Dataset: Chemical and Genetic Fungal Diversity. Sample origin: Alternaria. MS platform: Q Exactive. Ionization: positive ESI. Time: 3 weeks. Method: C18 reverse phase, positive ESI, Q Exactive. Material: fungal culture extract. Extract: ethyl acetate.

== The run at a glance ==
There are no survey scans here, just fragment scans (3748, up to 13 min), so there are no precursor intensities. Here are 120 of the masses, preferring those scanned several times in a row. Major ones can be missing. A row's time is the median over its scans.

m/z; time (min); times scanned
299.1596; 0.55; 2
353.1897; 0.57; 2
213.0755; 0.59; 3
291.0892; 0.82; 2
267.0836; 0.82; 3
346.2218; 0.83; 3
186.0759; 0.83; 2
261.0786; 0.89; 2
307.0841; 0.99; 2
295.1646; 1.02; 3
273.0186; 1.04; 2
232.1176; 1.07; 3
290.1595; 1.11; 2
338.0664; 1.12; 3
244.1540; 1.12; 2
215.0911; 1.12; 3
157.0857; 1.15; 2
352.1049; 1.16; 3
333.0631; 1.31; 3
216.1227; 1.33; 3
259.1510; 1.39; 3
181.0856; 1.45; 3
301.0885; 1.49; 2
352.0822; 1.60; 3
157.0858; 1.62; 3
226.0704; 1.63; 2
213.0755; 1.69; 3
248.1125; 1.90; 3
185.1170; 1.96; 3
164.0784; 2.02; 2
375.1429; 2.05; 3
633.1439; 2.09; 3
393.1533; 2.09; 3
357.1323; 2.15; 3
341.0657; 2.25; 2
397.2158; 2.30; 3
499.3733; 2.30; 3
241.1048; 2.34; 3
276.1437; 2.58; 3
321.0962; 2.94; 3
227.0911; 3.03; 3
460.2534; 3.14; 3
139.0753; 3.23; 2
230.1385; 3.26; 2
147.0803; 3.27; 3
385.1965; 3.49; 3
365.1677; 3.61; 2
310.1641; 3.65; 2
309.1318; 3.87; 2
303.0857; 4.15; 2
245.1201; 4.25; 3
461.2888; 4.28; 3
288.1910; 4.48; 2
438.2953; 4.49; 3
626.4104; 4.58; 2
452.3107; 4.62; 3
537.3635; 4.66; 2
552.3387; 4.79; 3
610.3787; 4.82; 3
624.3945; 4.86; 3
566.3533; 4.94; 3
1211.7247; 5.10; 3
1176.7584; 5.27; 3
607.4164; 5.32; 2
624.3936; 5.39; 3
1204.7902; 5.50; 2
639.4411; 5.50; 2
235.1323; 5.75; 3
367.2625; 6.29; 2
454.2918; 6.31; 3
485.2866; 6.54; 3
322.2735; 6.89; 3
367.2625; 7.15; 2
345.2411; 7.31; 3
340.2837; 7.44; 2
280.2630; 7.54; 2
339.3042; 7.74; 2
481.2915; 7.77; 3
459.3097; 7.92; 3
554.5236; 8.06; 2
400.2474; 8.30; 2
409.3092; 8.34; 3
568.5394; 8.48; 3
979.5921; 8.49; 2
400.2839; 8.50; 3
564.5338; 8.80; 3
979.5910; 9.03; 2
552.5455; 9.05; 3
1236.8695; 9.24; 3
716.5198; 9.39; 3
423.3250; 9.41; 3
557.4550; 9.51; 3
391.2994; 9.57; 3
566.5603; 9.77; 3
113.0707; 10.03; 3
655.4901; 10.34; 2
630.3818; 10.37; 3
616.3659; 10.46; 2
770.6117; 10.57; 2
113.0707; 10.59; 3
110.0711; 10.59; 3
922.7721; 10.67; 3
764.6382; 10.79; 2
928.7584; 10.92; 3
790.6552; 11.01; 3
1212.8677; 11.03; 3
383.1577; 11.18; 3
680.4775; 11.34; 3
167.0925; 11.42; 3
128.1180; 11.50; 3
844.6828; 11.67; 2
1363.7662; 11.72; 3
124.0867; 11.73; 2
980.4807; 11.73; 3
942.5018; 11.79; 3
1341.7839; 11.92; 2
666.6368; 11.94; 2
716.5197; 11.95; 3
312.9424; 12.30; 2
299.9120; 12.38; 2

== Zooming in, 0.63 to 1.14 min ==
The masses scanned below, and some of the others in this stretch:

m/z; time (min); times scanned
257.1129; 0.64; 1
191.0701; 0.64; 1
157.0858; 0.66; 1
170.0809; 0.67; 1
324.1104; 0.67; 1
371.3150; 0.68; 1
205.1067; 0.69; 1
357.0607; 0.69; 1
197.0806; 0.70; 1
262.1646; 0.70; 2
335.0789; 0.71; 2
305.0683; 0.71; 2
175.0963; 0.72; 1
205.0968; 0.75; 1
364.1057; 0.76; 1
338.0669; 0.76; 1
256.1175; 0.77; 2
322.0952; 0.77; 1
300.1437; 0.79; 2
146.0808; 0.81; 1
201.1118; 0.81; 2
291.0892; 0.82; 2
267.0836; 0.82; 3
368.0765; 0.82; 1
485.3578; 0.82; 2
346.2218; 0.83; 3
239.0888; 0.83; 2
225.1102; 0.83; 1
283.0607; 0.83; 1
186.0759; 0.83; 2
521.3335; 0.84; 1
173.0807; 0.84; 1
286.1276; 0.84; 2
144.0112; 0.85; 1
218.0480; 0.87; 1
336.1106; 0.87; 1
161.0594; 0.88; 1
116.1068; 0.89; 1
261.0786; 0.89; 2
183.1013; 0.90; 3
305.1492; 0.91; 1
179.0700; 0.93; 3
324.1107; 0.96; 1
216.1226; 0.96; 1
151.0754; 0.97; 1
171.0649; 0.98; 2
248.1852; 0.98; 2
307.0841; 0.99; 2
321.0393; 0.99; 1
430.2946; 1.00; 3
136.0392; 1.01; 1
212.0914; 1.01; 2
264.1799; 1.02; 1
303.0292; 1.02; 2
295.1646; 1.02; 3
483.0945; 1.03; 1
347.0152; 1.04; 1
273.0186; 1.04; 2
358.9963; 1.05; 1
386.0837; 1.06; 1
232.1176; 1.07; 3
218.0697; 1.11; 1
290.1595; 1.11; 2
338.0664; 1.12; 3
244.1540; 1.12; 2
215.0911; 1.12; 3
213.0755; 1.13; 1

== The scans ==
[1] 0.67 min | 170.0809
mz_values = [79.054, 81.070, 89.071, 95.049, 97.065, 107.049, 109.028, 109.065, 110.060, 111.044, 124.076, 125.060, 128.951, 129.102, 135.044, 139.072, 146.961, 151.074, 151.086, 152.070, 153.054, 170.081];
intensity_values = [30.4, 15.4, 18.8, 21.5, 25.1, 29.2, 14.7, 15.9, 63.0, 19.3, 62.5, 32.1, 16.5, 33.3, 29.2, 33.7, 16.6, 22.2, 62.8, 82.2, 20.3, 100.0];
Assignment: The ion is C8H12NO3+.
Annotated peaks:
m/z 79.054 C6H7+ (loss of C2H5NO3)
m/z 81.070 C6H9+ (loss of C2H3NO3)
m/z 95.049 C6H7O+ (loss of C2H5NO2)
m/z 97.065 C6H9O+ (loss of C2H3NO2)
m/z 107.049 C7H7O+ (loss of CH5NO2)
m/z 109.028 C6H5O2+ (loss of C2H7NO)
m/z 109.065 C7H9O+ (loss of CH3NO2)
m/z 110.060 C6H8NO+ (loss of C2H4O2)
m/z 111.044 C6H7O2+ (loss of C2H5NO)
m/z 124.076 C7H10NO+ (loss of CH2O2)
m/z 125.060 C7H9O2+ (loss of CH3NO)
m/z 135.044 C8H7O2+ (loss of H2O + NH3)
m/z 152.070 C8H10NO2+ (loss of H2O)
m/z 153.054 C8H9O3+ (loss of NH3)
m/z 170.081 C8H12NO3+ precursor

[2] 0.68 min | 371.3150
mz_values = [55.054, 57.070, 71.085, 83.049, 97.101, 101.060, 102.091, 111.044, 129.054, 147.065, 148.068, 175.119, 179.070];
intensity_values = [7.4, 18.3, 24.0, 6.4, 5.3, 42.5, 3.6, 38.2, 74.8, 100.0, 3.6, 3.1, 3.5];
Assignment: [M+H]+ of C22H42O4. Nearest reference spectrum Di(2-ethylhexyl) adipate, CCCCC(CC)COC(=O)CCCCC(=O)OCC(CC)CCCC; the fit is partial, so an isomer is as likely. Class: Lipids and lipid-like molecules > Fatty Acyls.
Annotated peaks:
m/z 55.054 C4H7+
m/z 57.070 C4H9+
m/z 71.085 C5H11+
m/z 101.060 C5H9O2+
m/z 111.044 C6H7O2+
m/z 129.054 C6H9O3+
m/z 147.065 C6H11O4+

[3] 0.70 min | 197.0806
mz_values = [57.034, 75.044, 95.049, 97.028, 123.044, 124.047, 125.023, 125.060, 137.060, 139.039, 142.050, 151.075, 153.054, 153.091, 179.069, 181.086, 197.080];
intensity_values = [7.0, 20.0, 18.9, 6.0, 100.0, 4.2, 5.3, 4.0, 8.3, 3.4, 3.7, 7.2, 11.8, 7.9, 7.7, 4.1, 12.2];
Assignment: The ion is C10H13O4+.
Annotated peaks:
m/z 57.034 C3H5O+
m/z 75.044 C3H7O2+
m/z 95.049 C6H7O+
m/z 97.028 C5H5O2+
m/z 123.044 C7H7O2+ (loss of C3H6O2)
m/z 125.023 C6H5O3+ (loss of C4H8O)
m/z 137.060 C8H9O2+ (loss of C2H4O2)
m/z 151.075 C9H11O2+ (loss of CH2O2)
m/z 153.054 C8H9O3+ (loss of C2H4O)
m/z 153.091 C9H13O2+ (loss of CO2)
m/z 179.069 C10H11O3+ (loss of H2O)
m/z 197.080 C10H13O4+ precursor

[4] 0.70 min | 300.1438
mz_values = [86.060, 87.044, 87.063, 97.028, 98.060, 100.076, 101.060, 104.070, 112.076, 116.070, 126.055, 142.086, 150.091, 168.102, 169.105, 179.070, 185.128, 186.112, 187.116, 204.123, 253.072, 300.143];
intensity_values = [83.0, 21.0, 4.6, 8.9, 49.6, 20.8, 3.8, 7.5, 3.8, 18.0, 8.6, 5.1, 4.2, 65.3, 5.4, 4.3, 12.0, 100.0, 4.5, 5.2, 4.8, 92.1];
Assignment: The ion is C14H22NO6+.
Annotated peaks:
m/z 86.060 C4H8NO+
m/z 87.044 C4H7O2+
m/z 97.028 C5H5O2+
m/z 98.060 C5H8NO+
m/z 100.076 C5H10NO+
m/z 104.070 C4H10NO2+
m/z 116.070 C5H10NO2+
m/z 126.055 C6H8NO2+
m/z 142.086 C7H12NO2+
m/z 150.091 C9H12NO+
m/z 168.102 C9H14NO2+
m/z 179.070 C10H11O3+
m/z 186.112 C9H16NO3+
m/z 204.123 C9H18NO4+ (loss of C5H4O2)
m/z 300.143 C14H22NO6+ precursor

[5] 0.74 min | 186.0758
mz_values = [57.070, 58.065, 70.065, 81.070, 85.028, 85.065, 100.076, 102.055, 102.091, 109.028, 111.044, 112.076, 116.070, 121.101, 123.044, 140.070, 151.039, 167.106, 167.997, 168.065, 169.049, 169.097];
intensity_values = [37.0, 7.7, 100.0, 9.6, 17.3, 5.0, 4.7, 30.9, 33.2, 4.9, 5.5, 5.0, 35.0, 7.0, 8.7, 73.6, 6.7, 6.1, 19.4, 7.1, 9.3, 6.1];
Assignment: The ion is C8H12NO4+.
Annotated peaks:
m/z 57.070 C4H9+
m/z 58.065 C3H8N+
m/z 70.065 C4H8N+
m/z 81.070 C6H9+
m/z 85.028 C4H5O2+
m/z 85.065 C5H9O+
m/z 100.076 C5H10NO+ (loss of C3H2O3)
m/z 102.055 C4H8NO2+ (loss of C4H4O2)
m/z 102.091 C5H12NO+ (loss of C3O3)
m/z 109.028 C6H5O2+ (loss of C2H7NO2)
m/z 111.044 C6H7O2+ (loss of C2H5NO2)
m/z 112.076 C6H10NO+ (loss of C2H2O3)
m/z 116.070 C5H10NO2+ (loss of C3H2O2)
m/z 123.044 C7H7O2+ (loss of CH5NO2)
m/z 140.070 C7H10NO2+ (loss of CH2O2)
m/z 151.039 C8H7O3+ (loss of H2O + NH3)
m/z 168.065 C8H10NO3+ (loss of H2O)
m/z 169.049 C8H9O4+ (loss of NH3)

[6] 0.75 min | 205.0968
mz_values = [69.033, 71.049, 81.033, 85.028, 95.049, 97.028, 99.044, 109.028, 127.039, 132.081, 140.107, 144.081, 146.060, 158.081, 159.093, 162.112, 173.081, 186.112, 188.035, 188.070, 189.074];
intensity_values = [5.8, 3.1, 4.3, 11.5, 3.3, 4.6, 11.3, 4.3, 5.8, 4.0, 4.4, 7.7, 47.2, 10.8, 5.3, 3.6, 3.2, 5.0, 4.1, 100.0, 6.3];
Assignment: [M+H]+ of C11H12N2O2. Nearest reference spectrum Tryptophan, NC(Cc1c[nH]c2ccccc12)C(=O)O; the fit is partial, so an isomer is as likely. Alternative with the same formula: O=C(O)CNCc1c[nH]c2ccccc12. Compound class: Indoles and derivatives.
Annotated peaks:
m/z 132.081 C9H10N+ (loss of C2H3NO2)
m/z 144.081 C10H10N+ (loss of CH3NO2)
m/z 146.060 C9H8NO+ (loss of C2H5NO)
m/z 188.070 C11H10NO2+ (loss of NH3)

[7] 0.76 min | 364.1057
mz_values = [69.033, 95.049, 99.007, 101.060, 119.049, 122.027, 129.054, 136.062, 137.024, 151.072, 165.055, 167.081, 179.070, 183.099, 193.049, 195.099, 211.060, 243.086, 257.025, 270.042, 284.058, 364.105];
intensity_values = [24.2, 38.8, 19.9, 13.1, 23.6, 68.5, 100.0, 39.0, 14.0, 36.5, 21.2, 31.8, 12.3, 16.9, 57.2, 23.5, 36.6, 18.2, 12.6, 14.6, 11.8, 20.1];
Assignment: Small ions: 167.081 C8H11N2O2+, 136.062 C5H6N5+, 129.054 C6H9O3+, 101.060 C5H9O2+, 99.007 C4H3O3+, 95.049 C6H7O+, 69.033 C4H5O+. Commonly read as 136.062 (protonated adenine), though other structures fit.

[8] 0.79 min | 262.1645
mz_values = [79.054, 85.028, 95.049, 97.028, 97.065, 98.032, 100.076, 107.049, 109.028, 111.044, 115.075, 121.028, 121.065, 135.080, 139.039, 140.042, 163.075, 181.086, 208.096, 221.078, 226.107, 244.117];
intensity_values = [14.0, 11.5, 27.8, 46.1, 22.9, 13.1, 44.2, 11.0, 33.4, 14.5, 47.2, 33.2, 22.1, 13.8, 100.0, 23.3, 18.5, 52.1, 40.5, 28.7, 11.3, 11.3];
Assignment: Tentative composition C12H24NO5+. Another ion of the same compound would help confirm this.
Annotated peaks:
m/z 79.054 C6H7+
m/z 85.028 C4H5O2+
m/z 95.049 C6H7O+
m/z 97.028 C5H5O2+
m/z 97.065 C6H9O+
m/z 100.076 C5H10NO+
m/z 107.049 C7H7O+
m/z 109.028 C6H5O2+
m/z 111.044 C6H7O2+
m/z 115.075 C6H11O2+
m/z 121.028 C7H5O2+
m/z 121.065 C8H9O+
m/z 135.080 C9H11O+
m/z 139.039 C7H7O3+
m/z 163.075 C10H11O2+
m/z 181.086 C10H13O3+

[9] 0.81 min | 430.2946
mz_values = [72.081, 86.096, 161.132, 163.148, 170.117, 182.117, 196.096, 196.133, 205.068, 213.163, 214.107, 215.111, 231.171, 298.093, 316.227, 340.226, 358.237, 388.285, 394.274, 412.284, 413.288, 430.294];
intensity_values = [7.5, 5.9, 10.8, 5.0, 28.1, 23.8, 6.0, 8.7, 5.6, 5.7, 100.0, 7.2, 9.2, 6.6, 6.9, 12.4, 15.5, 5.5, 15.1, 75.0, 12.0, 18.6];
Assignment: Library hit: CCC(C)c1c(O)c(C(=O)C2C3C(C)CC(C)CC3C=CC2C2(C)OC2C)c(O)n1C; C26H39NO4; [M+H]+.
Annotated peaks:
m/z 161.132 C12H17+
m/z 163.148 C12H19+
m/z 170.117 C9H16NO2+ (piece *c1c(O)c(C(C)CC)n(C)c1O)
m/z 182.117 C10H16NO2+
m/z 196.096 C10H14NO3+ (piece *C(=O)c1c(O)c(C(C)CC)n(C)c1O)
m/z 196.133 C11H18NO2+
m/z 213.163 C16H21+
m/z 214.107 C10H16NO4+
m/z 316.227 C20H30NO2+
m/z 340.226 C22H30NO2+ (loss of C4H10O2)
m/z 358.237 C22H32NO3+ (piece *C1C=CC2CC(C)CC(C)C2C1C(=O)c1c(O)c(C(C)CC)n(C)c1O)
m/z 388.285 C24H38NO3+ (loss of C2H2O)
m/z 394.274 C26H36NO2+ (loss of 2 H2O)
m/z 412.284 C26H38NO3+ (loss of H2O)
m/z 430.294 C26H40NO4+ precursor

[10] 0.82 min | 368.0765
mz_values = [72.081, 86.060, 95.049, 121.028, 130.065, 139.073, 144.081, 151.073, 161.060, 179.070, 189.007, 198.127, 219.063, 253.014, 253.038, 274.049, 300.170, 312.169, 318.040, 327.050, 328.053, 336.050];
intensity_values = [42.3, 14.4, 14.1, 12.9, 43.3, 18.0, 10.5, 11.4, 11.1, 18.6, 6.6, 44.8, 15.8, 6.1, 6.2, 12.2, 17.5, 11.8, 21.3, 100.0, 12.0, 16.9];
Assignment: Losses from the precursor: CH4O to 336.050. Small ions: 144.081 C10H10N+, 130.065 C9H8N+, 95.049 C6H7O+, 86.060 C4H8NO+, 72.081 C4H10N+. Commonly read as 130.065 (indole methylene), though other structures fit. Formula candidates: C14H19NNaO7S+, score 0.26.

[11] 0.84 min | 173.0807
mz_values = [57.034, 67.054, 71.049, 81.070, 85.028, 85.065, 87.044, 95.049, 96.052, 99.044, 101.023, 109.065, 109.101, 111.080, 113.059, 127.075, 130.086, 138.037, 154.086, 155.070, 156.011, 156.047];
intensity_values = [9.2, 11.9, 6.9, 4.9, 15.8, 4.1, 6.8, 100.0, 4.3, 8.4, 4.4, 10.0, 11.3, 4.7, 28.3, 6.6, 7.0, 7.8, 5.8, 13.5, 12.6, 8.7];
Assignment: The ion is C8H13O4+.
Annotated peaks:
m/z 57.034 C3H5O+
m/z 67.054 C5H7+
m/z 71.049 C4H7O+
m/z 81.070 C6H9+ (loss of C2H4O4)
m/z 85.028 C4H5O2+ (loss of C4H8O2)
m/z 85.065 C5H9O+ (loss of C3H4O3)
m/z 87.044 C4H7O2+ (loss of C4H6O2)
m/z 95.049 C6H7O+ (loss of C2H6O3)
m/z 99.044 C5H7O2+ (loss of C3H6O2)
m/z 101.023 C4H5O3+ (loss of C4H8O)
m/z 109.065 C7H9O+ (loss of CH2O2 + H2O)
m/z 111.080 C7H11O+ (loss of CH2O3)
m/z 113.059 C6H9O2+ (loss of C2H4O2)
m/z 127.075 C7H11O2+ (loss of CH2O2)
m/z 155.070 C8H11O3+ (loss of H2O)

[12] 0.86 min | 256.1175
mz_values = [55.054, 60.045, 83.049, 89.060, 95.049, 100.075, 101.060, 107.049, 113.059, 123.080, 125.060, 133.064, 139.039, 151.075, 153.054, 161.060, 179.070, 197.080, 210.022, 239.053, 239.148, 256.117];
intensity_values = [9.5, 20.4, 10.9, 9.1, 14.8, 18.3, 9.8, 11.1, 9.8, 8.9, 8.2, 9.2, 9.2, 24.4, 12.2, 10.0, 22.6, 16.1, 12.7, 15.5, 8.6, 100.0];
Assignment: The ion is C12H18NO5+.
Annotated peaks:
m/z 55.054 C4H7+
m/z 60.045 C2H6NO+
m/z 83.049 C5H7O+
m/z 89.060 C4H9O2+
m/z 95.049 C6H7O+
m/z 100.075 C5H10NO+
m/z 101.060 C5H9O2+
m/z 107.049 C7H7O+
m/z 113.059 C6H9O2+
m/z 123.080 C8H11O+
m/z 125.060 C7H9O2+
m/z 133.064 C9H9O+
m/z 139.039 C7H7O3+
m/z 151.075 C9H11O2+
m/z 153.054 C8H9O3+
m/z 161.060 C10H9O2+
m/z 179.070 C10H11O3+ (loss of C2H7NO2)
m/z 197.080 C10H13O4+ (loss of C2H5NO)
m/z 256.117 C12H18NO5+ precursor

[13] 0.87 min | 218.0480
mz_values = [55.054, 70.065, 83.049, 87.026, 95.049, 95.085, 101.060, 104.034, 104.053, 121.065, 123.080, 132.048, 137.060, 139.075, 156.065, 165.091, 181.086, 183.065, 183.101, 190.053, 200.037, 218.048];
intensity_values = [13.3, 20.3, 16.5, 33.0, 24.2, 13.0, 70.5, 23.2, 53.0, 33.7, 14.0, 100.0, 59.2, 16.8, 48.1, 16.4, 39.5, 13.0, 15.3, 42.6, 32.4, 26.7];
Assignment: C8H12NO4S+; most likely C8H11NO4S as [M+H]+. No structure assigned.
Annotated peaks:
m/z 55.054 C4H7+
m/z 70.065 C4H8N+
m/z 83.049 C5H7O+
m/z 87.026 C4H7S+
m/z 95.049 C6H7O+
m/z 95.085 C7H11+
m/z 101.060 C5H9O2+
m/z 104.034 C3H6NO3+
m/z 104.053 C4H10NS+
m/z 121.065 C8H9O+ (loss of H3NO3S)
m/z 123.080 C8H11O+ (loss of HNO3S)
m/z 132.048 C5H10NOS+ (loss of C3H2O3)
m/z 137.060 C8H9O2+ (loss of H3NO2S)
m/z 139.075 C8H11O2+ (loss of HNO2S)
m/z 156.065 C7H10NO3+ (loss of CH2OS)
m/z 190.053 C7H12NO3S+ (loss of CO)
m/z 200.037 C8H10NO3S+ (loss of H2O)
m/z 218.048 C8H12NO4S+ precursor

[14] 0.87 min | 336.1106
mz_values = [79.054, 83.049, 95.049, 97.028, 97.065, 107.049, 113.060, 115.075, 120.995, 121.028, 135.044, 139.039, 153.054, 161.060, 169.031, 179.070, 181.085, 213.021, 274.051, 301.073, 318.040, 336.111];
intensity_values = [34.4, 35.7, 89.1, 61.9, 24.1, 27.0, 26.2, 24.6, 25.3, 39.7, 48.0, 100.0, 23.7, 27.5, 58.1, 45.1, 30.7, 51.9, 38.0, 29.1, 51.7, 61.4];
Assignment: Likely calcium adduct ion: CaC15H22NO5+.

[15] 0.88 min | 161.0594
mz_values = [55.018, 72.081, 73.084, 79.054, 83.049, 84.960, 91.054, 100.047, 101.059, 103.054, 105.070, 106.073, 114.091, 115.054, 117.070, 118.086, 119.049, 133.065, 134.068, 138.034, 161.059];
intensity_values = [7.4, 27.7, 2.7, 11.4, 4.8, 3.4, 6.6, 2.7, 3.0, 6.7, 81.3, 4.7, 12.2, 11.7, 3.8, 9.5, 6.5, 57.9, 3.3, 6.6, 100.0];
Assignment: The ion is C10H9O2+. Possibly formed in the source.
Annotated peaks:
m/z 55.018 C3H3O+
m/z 79.054 C6H7+ (loss of C4H2O2)
m/z 91.054 C7H7+ (loss of C3H2O2)
m/z 103.054 C8H7+ (loss of C2H2O2)
m/z 105.070 C8H9+ (loss of C2O2)
m/z 115.054 C9H7+ (loss of CH2O2)
m/z 117.070 C9H9+ (loss of CO2)
m/z 119.049 C8H7O+ (loss of C2H2O)
m/z 133.065 C9H9O+ (loss of CO)
m/z 161.059 C10H9O2+ precursor

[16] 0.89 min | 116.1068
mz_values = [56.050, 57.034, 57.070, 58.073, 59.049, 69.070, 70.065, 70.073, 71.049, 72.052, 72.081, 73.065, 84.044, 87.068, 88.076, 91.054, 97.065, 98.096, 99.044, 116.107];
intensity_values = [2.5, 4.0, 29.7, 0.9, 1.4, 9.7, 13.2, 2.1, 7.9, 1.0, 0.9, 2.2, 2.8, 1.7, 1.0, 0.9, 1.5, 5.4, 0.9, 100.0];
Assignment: The ion is C6H14NO+.
Annotated peaks:
m/z 56.050 C3H6N+ (loss of C3H8O)
m/z 57.034 C3H5O+ (loss of C3H9N)
m/z 57.070 C4H9+ (loss of C2H5NO)
m/z 59.049 C3H7O+ (loss of C3H7N)
m/z 69.070 C5H9+ (loss of CH5NO)
m/z 70.065 C4H8N+ (loss of C2H6O)
m/z 71.049 C4H7O+ (loss of C2H7N)
m/z 73.065 C4H9O+ (loss of C2H5N)
m/z 98.096 C6H12N+ (loss of H2O)
m/z 116.107 C6H14NO+ precursor

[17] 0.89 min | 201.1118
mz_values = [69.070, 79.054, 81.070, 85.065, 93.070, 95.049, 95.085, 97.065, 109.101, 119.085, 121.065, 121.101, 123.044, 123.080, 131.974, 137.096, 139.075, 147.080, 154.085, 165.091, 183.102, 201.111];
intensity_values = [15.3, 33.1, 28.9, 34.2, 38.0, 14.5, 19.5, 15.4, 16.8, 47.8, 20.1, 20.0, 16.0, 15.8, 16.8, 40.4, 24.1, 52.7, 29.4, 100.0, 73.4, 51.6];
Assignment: The ion is C10H17O4+.
Annotated peaks:
m/z 69.070 C5H9+
m/z 79.054 C6H7+
m/z 81.070 C6H9+
m/z 85.065 C5H9O+
m/z 93.070 C7H9+
m/z 95.049 C6H7O+
m/z 95.085 C7H11+
m/z 97.065 C6H9O+
m/z 109.101 C8H13+ (loss of C2H4O4)
m/z 119.085 C9H11+
m/z 121.065 C8H9O+
m/z 121.101 C9H13+ (loss of CH4O4)
m/z 123.044 C7H7O2+
m/z 123.080 C8H11O+ (loss of C2H6O3)
m/z 137.096 C9H13O+ (loss of CH2O2 + H2O)
m/z 139.075 C8H11O2+ (loss of C2H6O2)
m/z 147.080 C10H11O+ (loss of 3 H2O)
m/z 165.091 C10H13O2+ (loss of 2 H2O)
m/z 183.102 C10H15O3+ (loss of H2O)
m/z 201.111 C10H17O4+ precursor

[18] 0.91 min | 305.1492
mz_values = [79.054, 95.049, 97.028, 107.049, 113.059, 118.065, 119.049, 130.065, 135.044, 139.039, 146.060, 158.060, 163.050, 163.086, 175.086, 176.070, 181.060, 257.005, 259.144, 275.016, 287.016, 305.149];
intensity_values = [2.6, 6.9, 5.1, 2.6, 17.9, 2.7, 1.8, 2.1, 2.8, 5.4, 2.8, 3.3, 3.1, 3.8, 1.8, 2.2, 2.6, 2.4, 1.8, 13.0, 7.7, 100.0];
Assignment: Tentative composition C16H21N2O4+.
Annotated peaks:
m/z 79.054 C6H7+
m/z 95.049 C6H7O+
m/z 97.028 C5H5O2+
m/z 107.049 C7H7O+
m/z 113.059 C6H9O2+
m/z 118.065 C8H8N+
m/z 119.049 C8H7O+
m/z 130.065 C9H8N+
m/z 135.044 C8H7O2+
m/z 139.039 C7H7O3+
m/z 146.060 C9H8NO+
m/z 158.060 C10H8NO+
m/z 163.050 C8H7N2O2+
m/z 163.086 C9H11N2O+
m/z 175.086 C10H11N2O+
m/z 176.070 C10H10NO2+
m/z 181.060 C8H9N2O3+
m/z 259.144 C15H19N2O2+ (loss of CH2O2)
m/z 305.149 C16H21N2O4+ precursor

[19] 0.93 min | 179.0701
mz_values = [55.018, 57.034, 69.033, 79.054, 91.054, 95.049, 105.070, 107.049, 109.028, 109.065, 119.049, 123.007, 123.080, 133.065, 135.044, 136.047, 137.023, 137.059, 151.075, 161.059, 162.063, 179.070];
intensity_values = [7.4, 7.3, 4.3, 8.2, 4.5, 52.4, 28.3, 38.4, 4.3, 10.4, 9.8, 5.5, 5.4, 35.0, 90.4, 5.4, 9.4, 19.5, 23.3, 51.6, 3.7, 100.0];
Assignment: The ion is C10H11O3+.
Annotated peaks:
m/z 55.018 C3H3O+
m/z 57.034 C3H5O+
m/z 69.033 C4H5O+
m/z 79.054 C6H7+
m/z 91.054 C7H7+ (loss of C3H4O3)
m/z 95.049 C6H7O+ (loss of C4H4O2)
m/z 105.070 C8H9+ (loss of C2H2O3)
m/z 107.049 C7H7O+ (loss of C3H4O2)
m/z 109.028 C6H5O2+ (loss of C4H6O)
m/z 109.065 C7H9O+ (loss of C3H2O2)
m/z 119.049 C8H7O+ (loss of C2H4O2)
m/z 123.080 C8H11O+ (loss of C2O2)
m/z 133.065 C9H9O+ (loss of CH2O2)
m/z 135.044 C8H7O2+ (loss of C2H4O)
m/z 137.023 C7H5O3+ (loss of C3H6)
m/z 137.059 C8H9O2+ (loss of C2H2O)
m/z 151.075 C9H11O2+ (loss of CO)
m/z 161.059 C10H9O2+ (loss of H2O)
m/z 179.070 C10H11O3+ precursor

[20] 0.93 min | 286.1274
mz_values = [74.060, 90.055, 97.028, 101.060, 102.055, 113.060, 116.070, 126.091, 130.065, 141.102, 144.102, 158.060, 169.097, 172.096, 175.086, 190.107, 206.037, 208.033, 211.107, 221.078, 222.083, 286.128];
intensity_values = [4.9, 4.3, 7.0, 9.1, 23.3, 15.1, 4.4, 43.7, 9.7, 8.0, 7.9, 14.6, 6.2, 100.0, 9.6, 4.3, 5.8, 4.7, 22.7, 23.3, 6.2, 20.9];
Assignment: C13H20NO6+; most likely C13H19NO6 as [M+H]+. No structure assigned. Likely class: Carboxylic acids and derivatives.
Annotated peaks:
m/z 74.060 C3H8NO+
m/z 90.055 C3H8NO2+
m/z 97.028 C5H5O2+
m/z 101.060 C5H9O2+
m/z 102.055 C4H8NO2+
m/z 113.060 C6H9O2+
m/z 116.070 C5H10NO2+
m/z 126.091 C7H12NO+
m/z 130.065 C9H8N+
m/z 144.102 C7H14NO2+
m/z 158.060 C10H8NO+
m/z 172.096 C8H14NO3+
m/z 190.107 C8H16NO4+ (loss of C5H4O2)
m/z 286.128 C13H20NO6+ precursor

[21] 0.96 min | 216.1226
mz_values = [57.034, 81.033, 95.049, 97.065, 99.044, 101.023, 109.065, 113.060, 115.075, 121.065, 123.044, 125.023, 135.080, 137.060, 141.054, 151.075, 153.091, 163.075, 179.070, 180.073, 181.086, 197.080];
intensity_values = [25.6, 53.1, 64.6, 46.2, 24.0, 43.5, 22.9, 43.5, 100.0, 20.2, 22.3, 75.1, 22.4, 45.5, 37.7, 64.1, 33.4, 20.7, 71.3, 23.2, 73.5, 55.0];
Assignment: C10H18NO4+; most likely C10H14O4 as [M+NH4]+. No structure assigned.
Annotated peaks:
m/z 57.034 C3H5O+
m/z 81.033 C5H5O+
m/z 95.049 C6H7O+
m/z 97.065 C6H9O+
m/z 99.044 C5H7O2+
m/z 101.023 C4H5O3+
m/z 109.065 C7H9O+
m/z 113.060 C6H9O2+
m/z 115.075 C6H11O2+
m/z 121.065 C8H9O+
m/z 123.044 C7H7O2+
m/z 135.080 C9H11O+
m/z 137.060 C8H9O2+
m/z 141.054 C7H9O3+ (loss of C3H9NO)
m/z 151.075 C9H11O2+
m/z 153.091 C9H13O2+ (loss of CH5NO2)
m/z 163.075 C10H11O2+ (loss of 2 H2O + NH3)
m/z 181.086 C10H13O3+ (loss of H2O + NH3)

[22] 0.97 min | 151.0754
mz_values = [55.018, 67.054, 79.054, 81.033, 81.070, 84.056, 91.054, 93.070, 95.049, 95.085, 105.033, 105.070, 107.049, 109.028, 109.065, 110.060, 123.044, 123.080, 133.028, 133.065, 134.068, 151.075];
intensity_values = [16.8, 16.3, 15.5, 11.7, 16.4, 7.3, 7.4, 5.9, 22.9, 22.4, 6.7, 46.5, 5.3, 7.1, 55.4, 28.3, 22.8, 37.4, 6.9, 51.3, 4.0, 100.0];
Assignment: The ion is C9H11O2+.
Annotated peaks:
m/z 55.018 C3H3O+ (loss of C6H8O)
m/z 67.054 C5H7+ (loss of C4H4O2)
m/z 79.054 C6H7+ (loss of C3H4O2)
m/z 81.033 C5H5O+ (loss of C4H6O)
m/z 81.070 C6H9+ (loss of C3H2O2)
m/z 91.054 C7H7+ (loss of C2H4O2)
m/z 93.070 C7H9+ (loss of C2H2O2)
m/z 95.049 C6H7O+ (loss of C3H4O)
m/z 95.085 C7H11+ (loss of C2O2)
m/z 105.033 C7H5O+ (loss of C2H6O)
m/z 105.070 C8H9+ (loss of CH2O2)
m/z 107.049 C7H7O+ (loss of C2H4O)
m/z 109.028 C6H5O2+ (loss of C3H6)
m/z 109.065 C7H9O+ (loss of C2H2O)
m/z 123.044 C7H7O2+ (loss of C2H4)
m/z 123.080 C8H11O+ (loss of CO)
m/z 133.065 C9H9O+ (loss of H2O)
m/z 151.075 C9H11O2+ precursor

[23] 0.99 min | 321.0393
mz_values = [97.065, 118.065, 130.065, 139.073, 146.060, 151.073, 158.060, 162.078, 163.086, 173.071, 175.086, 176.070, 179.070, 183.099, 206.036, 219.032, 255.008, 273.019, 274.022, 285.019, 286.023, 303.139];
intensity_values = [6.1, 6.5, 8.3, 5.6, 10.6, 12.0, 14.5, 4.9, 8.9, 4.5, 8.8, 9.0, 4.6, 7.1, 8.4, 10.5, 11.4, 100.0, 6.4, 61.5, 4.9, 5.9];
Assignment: [M+H]+ of C12H14Cl2N2O4; a weak lead is NC(=O)c1ccc(C(O)C(CO)NC(=O)C(Cl)Cl)cc1 or something close to it.
Structure candidates for C12H14Cl2N2O4 [M+H]+, most likely first:
NC(=O)c1ccc(C(O)C(CO)NC(=O)C(Cl)Cl)cc1: 0.36
O=CNc1ccc(C(O)C(CO)NC(=O)C(Cl)Cl)cc1 (in silico): 0.03
something else: 0.61
Annotated peaks:
m/z 97.065 C6H9O+
m/z 118.065 C8H8N+
m/z 130.065 C9H8N+
m/z 146.060 C9H8NO+
m/z 158.060 C10H8NO+
m/z 163.086 C9H11N2O+
m/z 173.071 C10H9N2O+
m/z 175.086 C10H11N2O+
m/z 176.070 C10H10NO2+
m/z 179.070 C10H11O3+
m/z 206.036 C11H9ClNO+
m/z 219.032 C11H8ClN2O+
m/z 255.008 C11H9Cl2N2O+
m/z 273.019 C11H11Cl2N2O2+ (loss of CH4O2)
m/z 285.019 C12H11Cl2N2O2+ (loss of 2 H2O)

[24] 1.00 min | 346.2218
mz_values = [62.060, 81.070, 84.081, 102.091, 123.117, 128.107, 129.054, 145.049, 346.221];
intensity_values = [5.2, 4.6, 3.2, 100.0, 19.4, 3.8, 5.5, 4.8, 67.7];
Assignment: C17H32NO6+; most likely C17H31NO6 as [M+H]+. No structure assigned.
Structure candidates for C17H31NO6 [M+H]+, most likely first:
CC1(C)CC(OC(=O)CCC(=O)OCCO)CC(C)(C)N1CCO (in silico): 0.16
CC1(C)CC(OCCOC(=O)CCC(=O)O)CC(C)(C)N1CCO (in silico): 0.05
something else: 0.79
Annotated peaks:
m/z 62.060 C2H8NO+
m/z 81.070 C6H9+
m/z 102.091 C5H12NO+
m/z 123.117 C9H15+
m/z 129.054 C6H9O3+
m/z 145.049 C6H9O4+
m/z 346.221 C17H32NO6+ precursor

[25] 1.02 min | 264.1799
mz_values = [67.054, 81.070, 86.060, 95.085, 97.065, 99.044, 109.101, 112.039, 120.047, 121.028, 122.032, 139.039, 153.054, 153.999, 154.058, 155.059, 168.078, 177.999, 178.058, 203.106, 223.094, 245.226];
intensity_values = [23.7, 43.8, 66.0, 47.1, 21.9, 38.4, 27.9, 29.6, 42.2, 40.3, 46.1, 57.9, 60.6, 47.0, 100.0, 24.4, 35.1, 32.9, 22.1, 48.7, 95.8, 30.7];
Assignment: Tentative composition C12H26NO5+. Another ion of the same compound would help confirm this.
Annotated peaks:
m/z 67.054 C5H7+
m/z 81.070 C6H9+
m/z 86.060 C4H8NO+
m/z 95.085 C7H11+
m/z 97.065 C6H9O+
m/z 99.044 C5H7O2+
m/z 109.101 C8H13+
m/z 112.039 C5H6NO2+
m/z 121.028 C7H5O2+
m/z 139.039 C7H7O3+
m/z 168.078 C9H12O3+•

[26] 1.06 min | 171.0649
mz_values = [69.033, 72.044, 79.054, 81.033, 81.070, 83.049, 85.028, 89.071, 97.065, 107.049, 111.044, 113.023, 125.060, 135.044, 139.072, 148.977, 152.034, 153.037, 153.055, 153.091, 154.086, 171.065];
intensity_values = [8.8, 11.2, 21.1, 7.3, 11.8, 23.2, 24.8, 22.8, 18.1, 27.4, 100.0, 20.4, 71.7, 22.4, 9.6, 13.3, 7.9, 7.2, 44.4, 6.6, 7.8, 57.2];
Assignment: C8H11O4+; most likely C8H10O4 as [M+H]+. No structure assigned.
Annotated peaks:
m/z 69.033 C4H5O+
m/z 79.054 C6H7+ (loss of C2H4O4)
m/z 81.033 C5H5O+ (loss of C3H6O3)
m/z 81.070 C6H9+ (loss of C2H2O4)
m/z 83.049 C5H7O+ (loss of C3H4O3)
m/z 85.028 C4H5O2+ (loss of C4H6O2)
m/z 97.065 C6H9O+ (loss of C2H2O3)
m/z 107.049 C7H7O+ (loss of CH2O2 + H2O)
m/z 111.044 C6H7O2+ (loss of C2H4O2)
m/z 113.023 C5H5O3+ (loss of C3H6O)
m/z 125.060 C7H9O2+ (loss of CH2O2)
m/z 135.044 C8H7O2+ (loss of 2 H2O)
m/z 153.055 C8H9O3+ (loss of H2O)
m/z 171.065 C8H11O4+ precursor

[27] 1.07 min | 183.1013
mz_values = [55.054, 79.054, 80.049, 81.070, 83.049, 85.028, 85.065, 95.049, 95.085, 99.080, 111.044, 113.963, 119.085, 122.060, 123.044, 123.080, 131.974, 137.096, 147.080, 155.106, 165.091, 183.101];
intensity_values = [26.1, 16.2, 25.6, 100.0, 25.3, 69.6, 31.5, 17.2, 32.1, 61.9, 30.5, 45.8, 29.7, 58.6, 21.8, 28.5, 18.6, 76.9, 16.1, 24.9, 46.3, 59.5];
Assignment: The ion is C10H15O3+.
Annotated peaks:
m/z 55.054 C4H7+
m/z 79.054 C6H7+
m/z 81.070 C6H9+
m/z 83.049 C5H7O+
m/z 85.028 C4H5O2+ (loss of C6H10O)
m/z 85.065 C5H9O+ (loss of C5H6O2)
m/z 95.049 C6H7O+ (loss of C4H8O2)
m/z 95.085 C7H11+ (loss of C3H4O3)
m/z 99.080 C6H11O+ (loss of C4H4O2)
m/z 111.044 C6H7O2+ (loss of C4H8O)
m/z 119.085 C9H11+ (loss of CH2O2 + H2O)
m/z 123.044 C7H7O2+ (loss of C3H8O)
m/z 123.080 C8H11O+ (loss of C2H4O2)
m/z 137.096 C9H13O+ (loss of CH2O2)
m/z 147.080 C10H11O+ (loss of 2 H2O)
m/z 155.106 C9H15O2+ (loss of CO)
m/z 165.091 C10H13O2+ (loss of H2O)
m/z 183.101 C10H15O3+ precursor

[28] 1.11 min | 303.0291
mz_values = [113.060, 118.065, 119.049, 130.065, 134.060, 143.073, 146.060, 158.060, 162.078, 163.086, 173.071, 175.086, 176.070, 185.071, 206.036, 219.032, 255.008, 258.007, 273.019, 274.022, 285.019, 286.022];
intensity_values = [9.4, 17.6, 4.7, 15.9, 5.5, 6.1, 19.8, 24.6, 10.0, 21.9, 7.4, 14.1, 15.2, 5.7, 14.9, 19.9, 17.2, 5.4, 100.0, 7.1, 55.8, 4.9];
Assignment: Elutes with scan 23, and together they fit one molecule, C12H14Cl2N2O4, as [M+H]+ there and [M+H-H2O]+ here. The ion is then C12H13Cl2N2O3+.
Annotated peaks:
m/z 113.060 C6H9O2+
m/z 118.065 C8H8N+
m/z 119.049 C8H7O+
m/z 130.065 C9H8N+
m/z 134.060 C8H8NO+
m/z 146.060 C9H8NO+
m/z 158.060 C10H8NO+
m/z 162.078 C9H10N2O+•
m/z 163.086 C9H11N2O+
m/z 173.071 C10H9N2O+
m/z 175.086 C10H11N2O+
m/z 176.070 C10H10NO2+
m/z 185.071 C11H9N2O+
m/z 206.036 C11H9ClNO+ (loss of CH4ClNO2)
m/z 219.032 C11H8ClN2O+
m/z 255.008 C11H9Cl2N2O+ (loss of CH4O2)
m/z 258.007 C11H10Cl2NO2+ (loss of CH3NO)
m/z 273.019 C11H11Cl2N2O2+ (loss of CH2O)
m/z 285.019 C12H11Cl2N2O2+ (loss of H2O)

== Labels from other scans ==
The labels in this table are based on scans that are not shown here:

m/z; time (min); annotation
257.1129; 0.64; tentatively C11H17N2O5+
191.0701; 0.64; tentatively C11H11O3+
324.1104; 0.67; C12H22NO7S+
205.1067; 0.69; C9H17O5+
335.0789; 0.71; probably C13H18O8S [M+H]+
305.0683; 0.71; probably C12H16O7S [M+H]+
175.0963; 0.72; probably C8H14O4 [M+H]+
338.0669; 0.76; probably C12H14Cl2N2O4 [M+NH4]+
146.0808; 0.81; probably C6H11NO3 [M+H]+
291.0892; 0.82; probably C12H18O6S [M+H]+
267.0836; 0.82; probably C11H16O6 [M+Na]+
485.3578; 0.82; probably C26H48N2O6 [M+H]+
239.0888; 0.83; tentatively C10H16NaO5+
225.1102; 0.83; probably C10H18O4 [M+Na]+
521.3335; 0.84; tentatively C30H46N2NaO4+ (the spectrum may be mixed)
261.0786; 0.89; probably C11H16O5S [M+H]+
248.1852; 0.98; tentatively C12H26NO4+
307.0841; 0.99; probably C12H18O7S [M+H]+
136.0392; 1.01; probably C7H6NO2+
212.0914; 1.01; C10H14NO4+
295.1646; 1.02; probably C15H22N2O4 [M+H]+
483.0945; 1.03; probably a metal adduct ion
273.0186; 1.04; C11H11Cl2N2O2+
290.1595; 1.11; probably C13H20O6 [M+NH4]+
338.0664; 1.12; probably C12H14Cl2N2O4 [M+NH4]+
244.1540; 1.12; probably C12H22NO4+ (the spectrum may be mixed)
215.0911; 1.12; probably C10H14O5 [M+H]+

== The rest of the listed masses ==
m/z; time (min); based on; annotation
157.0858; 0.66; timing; probably [M+H-H2O]+ of the molecule that gives 175.0963 (C8H14O4)
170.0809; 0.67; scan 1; C8H12NO3+
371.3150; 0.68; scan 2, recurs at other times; tentatively Di(2-ethylhexyl) adipate or an isomer, C22H42O4 [M+H]+, usually a lab contaminant (perhaps background, or a peak's tail)
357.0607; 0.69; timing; probably [M+Na]+ of the molecule that gives 335.0789 (C13H18O8S)
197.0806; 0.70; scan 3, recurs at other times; C10H13O4+ (perhaps background, or a peak's tail)
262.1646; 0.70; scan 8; tentatively C12H24NO5+
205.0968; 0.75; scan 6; tentatively Tryptophan or an isomer, C11H12N2O2 [M+H]+
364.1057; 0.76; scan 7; unknown
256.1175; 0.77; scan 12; C12H18NO5+
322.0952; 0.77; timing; probably [M+NH4]+ of the molecule that gives 305.0683 (C12H16O7S)
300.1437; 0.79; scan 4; C14H22NO6+
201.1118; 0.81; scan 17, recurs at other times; C10H17O4+ (perhaps background, or a peak's tail)
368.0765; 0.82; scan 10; unknown
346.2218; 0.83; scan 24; probably C17H31NO6 [M+H]+
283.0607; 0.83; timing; probably [M+Na]+ of the molecule that gives 261.0786 (C11H16O5S)
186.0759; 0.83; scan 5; C8H12NO4+
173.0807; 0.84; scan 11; C8H13O4+
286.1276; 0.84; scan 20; probably C13H19NO6 [M+H]+
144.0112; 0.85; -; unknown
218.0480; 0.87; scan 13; probably C8H11NO4S [M+H]+
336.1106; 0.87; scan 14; probably a calcium adduct ion
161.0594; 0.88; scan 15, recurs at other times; C10H9O2+ (perhaps background, or a peak's tail)
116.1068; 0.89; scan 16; C6H14NO+
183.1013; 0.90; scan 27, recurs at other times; C10H15O3+ (perhaps background, or a peak's tail)
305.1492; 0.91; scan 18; tentatively C16H21N2O4+
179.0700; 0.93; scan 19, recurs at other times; C10H11O3+ (perhaps background, or a peak's tail)
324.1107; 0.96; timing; probably [M+NH4]+ of the molecule that gives 307.0841 (C12H18O7S)
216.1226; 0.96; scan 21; probably C10H14O4 [M+NH4]+
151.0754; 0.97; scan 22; C9H11O2+
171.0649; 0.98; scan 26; probably C8H10O4 [M+H]+
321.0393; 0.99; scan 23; tentatively NC(=O)c1ccc(C(O)C(CO)NC(=O)C(Cl)Cl)cc1 or an isomer, C12H14Cl2N2O4 [M+H]+
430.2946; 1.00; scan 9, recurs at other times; putatively CCC(C)c1c(O)c(C(=O)C2C3C(C)CC(C)CC3C=CC2C2(C)OC2C)c(O)n1C, C26H39NO4 [M+H]+ (perhaps background, or a peak's tail)
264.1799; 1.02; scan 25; tentatively C12H26NO5+
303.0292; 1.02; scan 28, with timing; probably [M+H-H2O]+ of the molecule that gives 321.0393 (tentatively NC(=O)c1ccc(C(O)C(CO)NC(=O)C(Cl)Cl)cc1 or an isomer)
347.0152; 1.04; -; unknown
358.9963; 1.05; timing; probably [M+K]+ of the molecule that gives 321.0393 (tentatively NC(=O)c1ccc(C(O)C(CO)NC(=O)C(Cl)Cl)cc1 or an isomer)
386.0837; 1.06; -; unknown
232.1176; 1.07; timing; probably [M+NH4]+ of the molecule that gives 215.0911 (C10H14O5)
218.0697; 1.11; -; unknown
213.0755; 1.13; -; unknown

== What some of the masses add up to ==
- At 0.71 min, 2 masses probably come from one molecule, C13H18O8S: 335.0789 [M+H]+ and 357.0607 [M+Na]+.
- At 0.71 min, 2 masses probably come from one molecule, C12H16O7S: 305.0683 [M+H]+ and 322.0952 [M+NH4]+.
- At 0.72 min, 2 masses probably come from one molecule, C8H14O4: 175.0963 [M+H]+ and 157.0858 [M+H-H2O]+.
- At 0.89 min, 2 masses probably come from one molecule, C11H16O5S: 261.0786 [M+H]+ and 283.0607 [M+Na]+.
- At 0.99 min, 2 masses probably come from one molecule, C12H18O7S: 307.0841 [M+H]+ and 324.1107 [M+NH4]+.
- At 0.99 min, 3 masses probably come from one molecule, tentatively NC(=O)c1ccc(C(O)C(CO)NC(=O)C(Cl)Cl)cc1 or an isomer (C12H14Cl2N2O4): 321.0393 [M+H]+, 358.9963 [M+K]+ and 303.0292 [M+H-H2O]+.
- At 1.12 min, 2 masses probably come from one molecule, C10H14O5: 215.0911 [M+H]+ and 232.1176 [M+NH4]+.